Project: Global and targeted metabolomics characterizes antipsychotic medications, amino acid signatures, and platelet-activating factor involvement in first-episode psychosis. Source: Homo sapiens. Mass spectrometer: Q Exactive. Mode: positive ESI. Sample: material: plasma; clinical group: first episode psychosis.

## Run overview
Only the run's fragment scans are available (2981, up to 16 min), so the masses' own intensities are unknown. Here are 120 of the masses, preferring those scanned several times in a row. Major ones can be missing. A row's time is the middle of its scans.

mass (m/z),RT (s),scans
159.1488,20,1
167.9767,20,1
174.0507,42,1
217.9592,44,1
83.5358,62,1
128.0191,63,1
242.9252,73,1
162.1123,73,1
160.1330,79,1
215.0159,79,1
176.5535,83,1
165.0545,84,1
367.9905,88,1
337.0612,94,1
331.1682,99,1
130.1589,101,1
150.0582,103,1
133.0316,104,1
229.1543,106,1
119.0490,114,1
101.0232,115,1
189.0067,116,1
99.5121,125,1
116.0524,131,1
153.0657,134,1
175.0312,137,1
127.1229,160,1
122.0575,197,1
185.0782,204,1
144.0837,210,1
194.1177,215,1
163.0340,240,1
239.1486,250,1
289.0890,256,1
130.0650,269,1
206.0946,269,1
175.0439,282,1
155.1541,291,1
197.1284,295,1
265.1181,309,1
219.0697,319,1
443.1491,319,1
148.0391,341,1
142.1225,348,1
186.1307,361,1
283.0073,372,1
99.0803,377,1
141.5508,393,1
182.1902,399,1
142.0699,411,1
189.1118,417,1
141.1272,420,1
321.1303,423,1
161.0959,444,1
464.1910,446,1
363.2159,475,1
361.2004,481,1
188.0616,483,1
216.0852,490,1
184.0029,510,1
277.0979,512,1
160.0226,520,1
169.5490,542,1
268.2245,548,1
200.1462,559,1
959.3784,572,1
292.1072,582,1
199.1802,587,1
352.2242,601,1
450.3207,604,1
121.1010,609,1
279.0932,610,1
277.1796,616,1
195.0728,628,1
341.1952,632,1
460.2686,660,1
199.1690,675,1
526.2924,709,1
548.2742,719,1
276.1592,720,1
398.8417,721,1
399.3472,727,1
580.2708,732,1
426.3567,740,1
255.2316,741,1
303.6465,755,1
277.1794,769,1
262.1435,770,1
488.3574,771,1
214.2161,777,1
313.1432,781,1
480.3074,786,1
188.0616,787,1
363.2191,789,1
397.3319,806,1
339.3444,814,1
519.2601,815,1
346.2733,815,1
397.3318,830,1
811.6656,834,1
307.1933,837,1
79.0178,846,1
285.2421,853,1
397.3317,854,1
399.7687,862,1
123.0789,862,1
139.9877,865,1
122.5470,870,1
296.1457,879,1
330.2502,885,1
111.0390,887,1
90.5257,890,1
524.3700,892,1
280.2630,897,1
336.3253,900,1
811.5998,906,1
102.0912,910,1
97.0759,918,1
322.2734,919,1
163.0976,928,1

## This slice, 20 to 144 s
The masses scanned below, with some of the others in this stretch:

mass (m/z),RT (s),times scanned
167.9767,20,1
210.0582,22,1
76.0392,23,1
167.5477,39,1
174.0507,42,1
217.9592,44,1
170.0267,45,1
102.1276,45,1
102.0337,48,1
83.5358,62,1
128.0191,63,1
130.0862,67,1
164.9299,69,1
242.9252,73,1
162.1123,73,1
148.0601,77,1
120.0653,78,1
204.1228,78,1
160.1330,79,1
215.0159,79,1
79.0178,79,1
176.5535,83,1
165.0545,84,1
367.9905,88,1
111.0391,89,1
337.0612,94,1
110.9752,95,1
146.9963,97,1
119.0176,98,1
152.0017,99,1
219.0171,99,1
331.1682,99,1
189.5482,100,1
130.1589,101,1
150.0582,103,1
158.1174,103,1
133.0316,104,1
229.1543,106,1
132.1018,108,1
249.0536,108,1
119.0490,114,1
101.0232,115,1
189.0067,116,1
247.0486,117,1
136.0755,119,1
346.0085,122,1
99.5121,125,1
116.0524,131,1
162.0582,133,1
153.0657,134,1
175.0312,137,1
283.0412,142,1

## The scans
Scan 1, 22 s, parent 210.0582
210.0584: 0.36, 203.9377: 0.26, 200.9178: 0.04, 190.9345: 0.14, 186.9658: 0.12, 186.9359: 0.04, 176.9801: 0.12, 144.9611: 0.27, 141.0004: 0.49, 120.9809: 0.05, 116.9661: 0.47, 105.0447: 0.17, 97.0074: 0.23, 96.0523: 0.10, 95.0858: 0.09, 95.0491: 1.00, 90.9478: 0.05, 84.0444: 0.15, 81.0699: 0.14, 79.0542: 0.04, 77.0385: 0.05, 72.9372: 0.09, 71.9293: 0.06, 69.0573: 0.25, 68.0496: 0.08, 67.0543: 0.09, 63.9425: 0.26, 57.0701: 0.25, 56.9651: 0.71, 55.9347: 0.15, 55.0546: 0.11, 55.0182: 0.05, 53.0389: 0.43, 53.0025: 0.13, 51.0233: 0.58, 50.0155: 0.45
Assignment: Ion formula C10H12NO2S+; adduct and structure open. This ion alone may not settle the call. Confidence 0.94.
Fragment ions: 50.0155 C4H2+•; 51.0233 C4H3+; 53.0025 C3HO+; 53.0389 C4H5+; 55.0182 C3H3O+; 55.0546 C4H7+; 57.0701 C4H9+; 67.0543 C5H7+; 68.0496 C4H6N+; 77.0385 C6H5+; 81.0699 C6H9+; 84.0444 C4H6NO+; 95.0491 C6H7O+; 95.0858 C7H11+; 141.0004 C6H5O2S+; 210.0584 C10H12NO2S+ precursor

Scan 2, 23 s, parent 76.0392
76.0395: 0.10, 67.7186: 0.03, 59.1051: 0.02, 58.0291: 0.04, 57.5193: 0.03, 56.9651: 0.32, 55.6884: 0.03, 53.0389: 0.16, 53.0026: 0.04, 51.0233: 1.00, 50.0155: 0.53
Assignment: Ion formula C2H6NO2+; adduct and structure open. Much of the strong signal is not assigned to this ion.

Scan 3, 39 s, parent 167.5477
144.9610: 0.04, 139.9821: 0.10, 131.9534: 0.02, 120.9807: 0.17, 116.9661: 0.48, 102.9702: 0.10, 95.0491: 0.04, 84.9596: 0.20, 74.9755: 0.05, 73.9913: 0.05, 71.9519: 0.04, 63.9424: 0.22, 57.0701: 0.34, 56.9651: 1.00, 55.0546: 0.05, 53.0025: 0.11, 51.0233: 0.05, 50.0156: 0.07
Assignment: Reads as inorganic or metal-containing ion. Confidence 0.80.

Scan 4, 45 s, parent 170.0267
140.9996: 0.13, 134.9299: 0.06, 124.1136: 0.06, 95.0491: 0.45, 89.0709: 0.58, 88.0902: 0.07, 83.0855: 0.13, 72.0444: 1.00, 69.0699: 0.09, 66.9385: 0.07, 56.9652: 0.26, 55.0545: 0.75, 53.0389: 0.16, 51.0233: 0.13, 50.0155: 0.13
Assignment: Ion formula C7H8NO2S+; adduct and structure open. May be an in-source fragment. Confidence 0.93.
Fragment ions: 50.0155 C4H2+•; 51.0233 C4H3+; 53.0389 C4H5+; 55.0545 C4H7+; 72.0444 C3H6NO+; 95.0491 C6H7O+; 140.9996 C6H5O2S+

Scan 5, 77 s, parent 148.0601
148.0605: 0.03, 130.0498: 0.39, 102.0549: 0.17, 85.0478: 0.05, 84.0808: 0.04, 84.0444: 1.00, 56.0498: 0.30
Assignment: Best structure, with high confidence: glutamic acid, NC(CCC(=O)O)C(=O)O (C5H9NO4, [M+H]+). Confidence 0.93. Likely class: Carboxylic acids and derivatives.
Chance of each structure for C5H9NO4 [M+H]+: glutamic acid, NC(CCC(=O)O)C(=O)O: 0.93; something else: 0.07
Fragment ions: 56.0498 C3H6N+; 84.0444 C4H6NO+; 102.0549 C4H8NO2+; 130.0498 C5H8NO3+; 148.0605 C5H10NO4+ precursor

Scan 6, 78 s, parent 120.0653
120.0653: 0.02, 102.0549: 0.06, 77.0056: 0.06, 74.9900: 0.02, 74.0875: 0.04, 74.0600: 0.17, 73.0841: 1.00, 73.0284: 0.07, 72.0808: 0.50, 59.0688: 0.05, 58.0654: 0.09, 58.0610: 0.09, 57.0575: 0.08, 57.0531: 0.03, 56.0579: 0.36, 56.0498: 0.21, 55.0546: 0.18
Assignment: [M+H]+ of C4H9NO3; best candidate, uncertain: threonine, CC(O)C(N)C(=O)O. Much of the strong signal is not assigned to this ion.

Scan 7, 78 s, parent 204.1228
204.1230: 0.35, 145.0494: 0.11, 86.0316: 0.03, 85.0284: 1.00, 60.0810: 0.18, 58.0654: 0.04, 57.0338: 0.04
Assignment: [M+H]+ of Acetylcarnitine (C9H17NO4); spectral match. CC(=O)OC(CC(=O)[O-])C[N+](C)(C)C In shorthand, CAR 2:0. (Lipids and lipid-like molecules > Fatty Acyls).
Fragment ions: 57.0338 C3H5O+; 58.0654 C3H8N+ dimethyliminium; 60.0810 C3H10N+ protonated trimethylamine; 85.0284 C4H5O2+ acylcarnitine marker; 145.0494 C6H9O4+; 204.1230 C9H18NO4+ precursor

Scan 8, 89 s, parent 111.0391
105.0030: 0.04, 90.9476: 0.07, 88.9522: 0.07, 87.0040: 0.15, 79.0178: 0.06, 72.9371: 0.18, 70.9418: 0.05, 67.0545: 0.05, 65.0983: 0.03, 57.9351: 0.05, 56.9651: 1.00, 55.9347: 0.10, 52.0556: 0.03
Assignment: No confident formula. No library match.

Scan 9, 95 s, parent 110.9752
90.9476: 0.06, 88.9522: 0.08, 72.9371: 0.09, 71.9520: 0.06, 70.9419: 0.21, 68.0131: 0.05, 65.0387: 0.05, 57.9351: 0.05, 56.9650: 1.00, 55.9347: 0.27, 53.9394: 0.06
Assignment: Reads as inorganic or metal-containing ion. Confidence 0.80.

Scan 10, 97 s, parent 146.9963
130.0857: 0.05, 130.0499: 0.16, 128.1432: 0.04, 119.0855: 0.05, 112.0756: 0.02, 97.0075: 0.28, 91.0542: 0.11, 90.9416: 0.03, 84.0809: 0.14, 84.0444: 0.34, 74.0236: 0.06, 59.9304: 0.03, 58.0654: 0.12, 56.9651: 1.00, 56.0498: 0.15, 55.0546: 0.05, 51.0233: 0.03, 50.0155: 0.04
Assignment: No confident formula. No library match.

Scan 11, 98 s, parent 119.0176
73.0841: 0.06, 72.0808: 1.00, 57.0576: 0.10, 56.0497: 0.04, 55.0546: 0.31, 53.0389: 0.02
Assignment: Small ions: 55.0546 C4H7+. No confident formula. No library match.

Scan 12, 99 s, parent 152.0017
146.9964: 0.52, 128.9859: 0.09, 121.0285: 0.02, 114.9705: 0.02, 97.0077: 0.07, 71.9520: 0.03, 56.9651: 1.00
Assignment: Likely calcium adduct ion: CaC5H6NO2+. Confidence 0.60.

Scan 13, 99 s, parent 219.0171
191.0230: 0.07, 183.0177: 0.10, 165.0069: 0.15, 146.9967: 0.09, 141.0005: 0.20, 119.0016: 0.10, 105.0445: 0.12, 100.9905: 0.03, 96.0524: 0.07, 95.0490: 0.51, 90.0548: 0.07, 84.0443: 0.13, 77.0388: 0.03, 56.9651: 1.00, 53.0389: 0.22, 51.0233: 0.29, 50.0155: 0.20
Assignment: Mass differences fit C6H10O5 to 56.9651. Small ions: 105.0445 C6H5N2+, 84.0443 C4H6NO+, 53.0389 C4H5+, 51.0233 C4H3+. No confident formula. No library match.

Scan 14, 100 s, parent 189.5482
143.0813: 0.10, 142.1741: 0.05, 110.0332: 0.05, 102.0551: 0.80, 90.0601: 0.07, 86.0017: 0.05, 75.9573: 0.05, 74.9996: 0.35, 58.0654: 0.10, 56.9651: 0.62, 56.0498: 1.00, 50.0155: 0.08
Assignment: No confident formula. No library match.

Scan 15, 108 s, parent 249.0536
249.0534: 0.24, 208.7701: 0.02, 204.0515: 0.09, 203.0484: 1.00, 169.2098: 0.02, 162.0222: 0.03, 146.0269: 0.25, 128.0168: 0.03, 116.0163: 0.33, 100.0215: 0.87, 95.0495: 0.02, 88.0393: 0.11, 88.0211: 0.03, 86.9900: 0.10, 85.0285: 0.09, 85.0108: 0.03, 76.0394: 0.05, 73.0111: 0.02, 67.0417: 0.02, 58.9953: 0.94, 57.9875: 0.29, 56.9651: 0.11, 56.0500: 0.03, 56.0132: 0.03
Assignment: Likely formula C8H12N2O5S ([M+H]+, ion C8H13N2O5S+). Confidence 0.99. Likely class: Carboxylic acids and derivatives.
Chance of each structure for C8H12N2O5S [M+H]+: O=C(O)CNC(=O)C1CSCC(C(=O)O)N1 (in silico): 0.09; CC1(C(=O)O)NC(C(=O)NCC(=O)O)CS1 (in silico): 0.08; something else: 0.83
Fragment ions: 58.9953 C2H3S+; 76.0394 C2H6NO2+; 85.0285 C4H5O2+; 86.9900 C3H3OS+; 88.0393 C3H6NO2+; 100.0215 C4H6NS+; 116.0163 C4H6NOS+; 146.0269 C5H8NO2S+; 203.0484 C7H11N2O3S+; 249.0534 C8H13N2O5S+ precursor

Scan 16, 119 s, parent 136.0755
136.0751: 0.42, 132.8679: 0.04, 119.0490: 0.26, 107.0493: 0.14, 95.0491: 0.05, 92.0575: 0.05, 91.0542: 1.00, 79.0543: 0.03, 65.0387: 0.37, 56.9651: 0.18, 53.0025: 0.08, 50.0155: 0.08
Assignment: Ion formula C8H10NO+; adduct and structure open. Confidence 1.00. Likely class: Phenols.
Fragment ions: 53.0025 C3HO+; 65.0387 C5H5+; 91.0542 C7H7+; 95.0491 C6H7O+; 107.0493 C7H7O+; 119.0490 C8H7O+; 136.0751 C8H10NO+ precursor

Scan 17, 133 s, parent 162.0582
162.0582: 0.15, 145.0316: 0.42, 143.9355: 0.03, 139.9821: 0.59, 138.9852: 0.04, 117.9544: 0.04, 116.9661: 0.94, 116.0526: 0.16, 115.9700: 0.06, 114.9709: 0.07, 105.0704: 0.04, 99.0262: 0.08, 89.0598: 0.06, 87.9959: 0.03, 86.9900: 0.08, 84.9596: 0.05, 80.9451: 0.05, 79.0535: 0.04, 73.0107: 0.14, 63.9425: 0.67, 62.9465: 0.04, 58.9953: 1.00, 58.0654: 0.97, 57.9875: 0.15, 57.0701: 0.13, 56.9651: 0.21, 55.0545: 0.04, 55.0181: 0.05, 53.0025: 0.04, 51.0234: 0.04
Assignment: Likely formula C6H11NO2S ([M+H]+, ion C6H12NO2S+). Confidence 0.99. Likely class: Carboxylic acids and derivatives.
Fragment ions: 51.0234 C4H3+; 53.0025 C3HO+; 55.0181 C3H3O+; 55.0545 C4H7+; 57.0701 C4H9+; 58.0654 C3H8N+; 58.9953 C2H3S+; 73.0107 C3H5S+; 79.0535 C6H7+; 86.9900 C3H3OS+; 89.0598 C4H9O2+; 99.0262 C5H7S+; 116.0526 C5H10NS+; 145.0316 C6H9O2S+; 162.0582 C6H12NO2S+ precursor

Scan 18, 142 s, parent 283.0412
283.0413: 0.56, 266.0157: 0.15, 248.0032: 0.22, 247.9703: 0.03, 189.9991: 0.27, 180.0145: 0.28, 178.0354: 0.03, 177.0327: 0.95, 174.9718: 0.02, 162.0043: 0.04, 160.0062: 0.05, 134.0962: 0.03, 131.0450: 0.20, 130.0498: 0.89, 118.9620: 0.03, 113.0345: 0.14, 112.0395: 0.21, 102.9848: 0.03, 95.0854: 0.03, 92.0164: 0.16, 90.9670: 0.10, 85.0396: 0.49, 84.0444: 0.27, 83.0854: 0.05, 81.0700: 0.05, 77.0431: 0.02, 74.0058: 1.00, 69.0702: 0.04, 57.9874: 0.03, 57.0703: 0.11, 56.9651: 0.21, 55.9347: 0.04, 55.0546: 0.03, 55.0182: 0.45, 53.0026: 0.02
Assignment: Likely formula C8H14N2O5S2 ([M+H]+, ion C8H15N2O5S2+). Confidence 1.00. Likely class: Carboxylic acids and derivatives.
Chance of each structure for C8H14N2O5S2 [M+H]+: NC(CSSCCC(=O)O)C(=O)NCC(=O)O (in silico): 0.22; something else: 0.78
Fragment ions: 55.0182 C3H3O+; 57.0703 C4H9+; 74.0058 C2H4NS+; 81.0700 C6H9+; 83.0854 C6H11+; 84.0444 C4H6NO+; 85.0396 C3H5N2O+; 90.9670 C2H3S2+; 92.0164 C2H6NOS+; 112.0395 C5H6NO2+; 113.0345 C4H5N2O2+; 130.0498 C5H8NO3+; 131.0450 C4H7N2O3+; 160.0062 C5H6NO3S+; 177.0327 C5H9N2O3S+; 180.0145 C5H10NO2S2+; 189.9991 C6H8NO2S2+; 266.0157 C8H12NO5S2+; 283.0413 C8H15N2O5S2+ precursor

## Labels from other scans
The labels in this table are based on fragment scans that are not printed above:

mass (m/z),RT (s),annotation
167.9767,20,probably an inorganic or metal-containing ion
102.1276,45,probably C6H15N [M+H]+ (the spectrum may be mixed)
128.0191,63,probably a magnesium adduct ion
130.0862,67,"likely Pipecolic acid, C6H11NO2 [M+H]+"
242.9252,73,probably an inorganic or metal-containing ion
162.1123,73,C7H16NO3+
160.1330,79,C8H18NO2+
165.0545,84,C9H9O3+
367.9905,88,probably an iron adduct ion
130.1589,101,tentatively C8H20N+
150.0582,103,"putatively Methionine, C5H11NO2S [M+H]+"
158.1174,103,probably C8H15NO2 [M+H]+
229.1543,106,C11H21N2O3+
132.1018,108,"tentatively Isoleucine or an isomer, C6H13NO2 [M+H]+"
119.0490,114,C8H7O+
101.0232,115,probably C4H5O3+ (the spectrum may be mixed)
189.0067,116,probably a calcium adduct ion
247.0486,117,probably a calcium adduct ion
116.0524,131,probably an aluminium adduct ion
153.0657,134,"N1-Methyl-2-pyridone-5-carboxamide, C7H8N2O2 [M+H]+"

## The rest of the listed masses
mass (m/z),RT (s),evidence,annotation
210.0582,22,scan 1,probably C10H12NO2S+
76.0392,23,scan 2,probably C2H6NO2+ (the spectrum may be mixed)
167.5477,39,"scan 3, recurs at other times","probably an inorganic or metal-containing ion (perhaps background, or a peak's tail)"
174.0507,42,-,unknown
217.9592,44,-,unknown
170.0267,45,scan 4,probably C7H8NO2S+
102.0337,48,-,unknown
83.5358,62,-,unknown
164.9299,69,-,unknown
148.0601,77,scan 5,"glutamic acid, C5H9NO4 [M+H]+"
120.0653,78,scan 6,"tentatively threonine, C4H9NO3 [M+H]+ (the spectrum may be mixed)"
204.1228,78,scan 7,"putatively Acetylcarnitine, C9H17NO4 [M+H]+"
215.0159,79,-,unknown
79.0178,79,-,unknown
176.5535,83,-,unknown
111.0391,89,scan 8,unknown
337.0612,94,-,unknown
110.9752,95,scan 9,probably an inorganic or metal-containing ion
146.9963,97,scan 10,unknown
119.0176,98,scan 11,unknown
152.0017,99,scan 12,probably a calcium adduct ion
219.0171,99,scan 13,unknown
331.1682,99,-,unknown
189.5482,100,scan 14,unknown
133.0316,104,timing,probably [M+H-NH3]+ of the molecule that gives 150.0582 (putatively Methionine)
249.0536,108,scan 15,probably C8H12N2O5S [M+H]+
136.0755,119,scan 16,C8H10NO+
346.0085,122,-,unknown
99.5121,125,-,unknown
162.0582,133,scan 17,probably C6H11NO2S [M+H]+
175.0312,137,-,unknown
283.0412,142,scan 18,probably C8H14N2O5S2 [M+H]+

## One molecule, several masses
- At 103 s, 2 masses probably come from one molecule, putatively Methionine (C5H11NO2S): 150.0582 [M+H]+ and 133.0316 [M+H-NH3]+.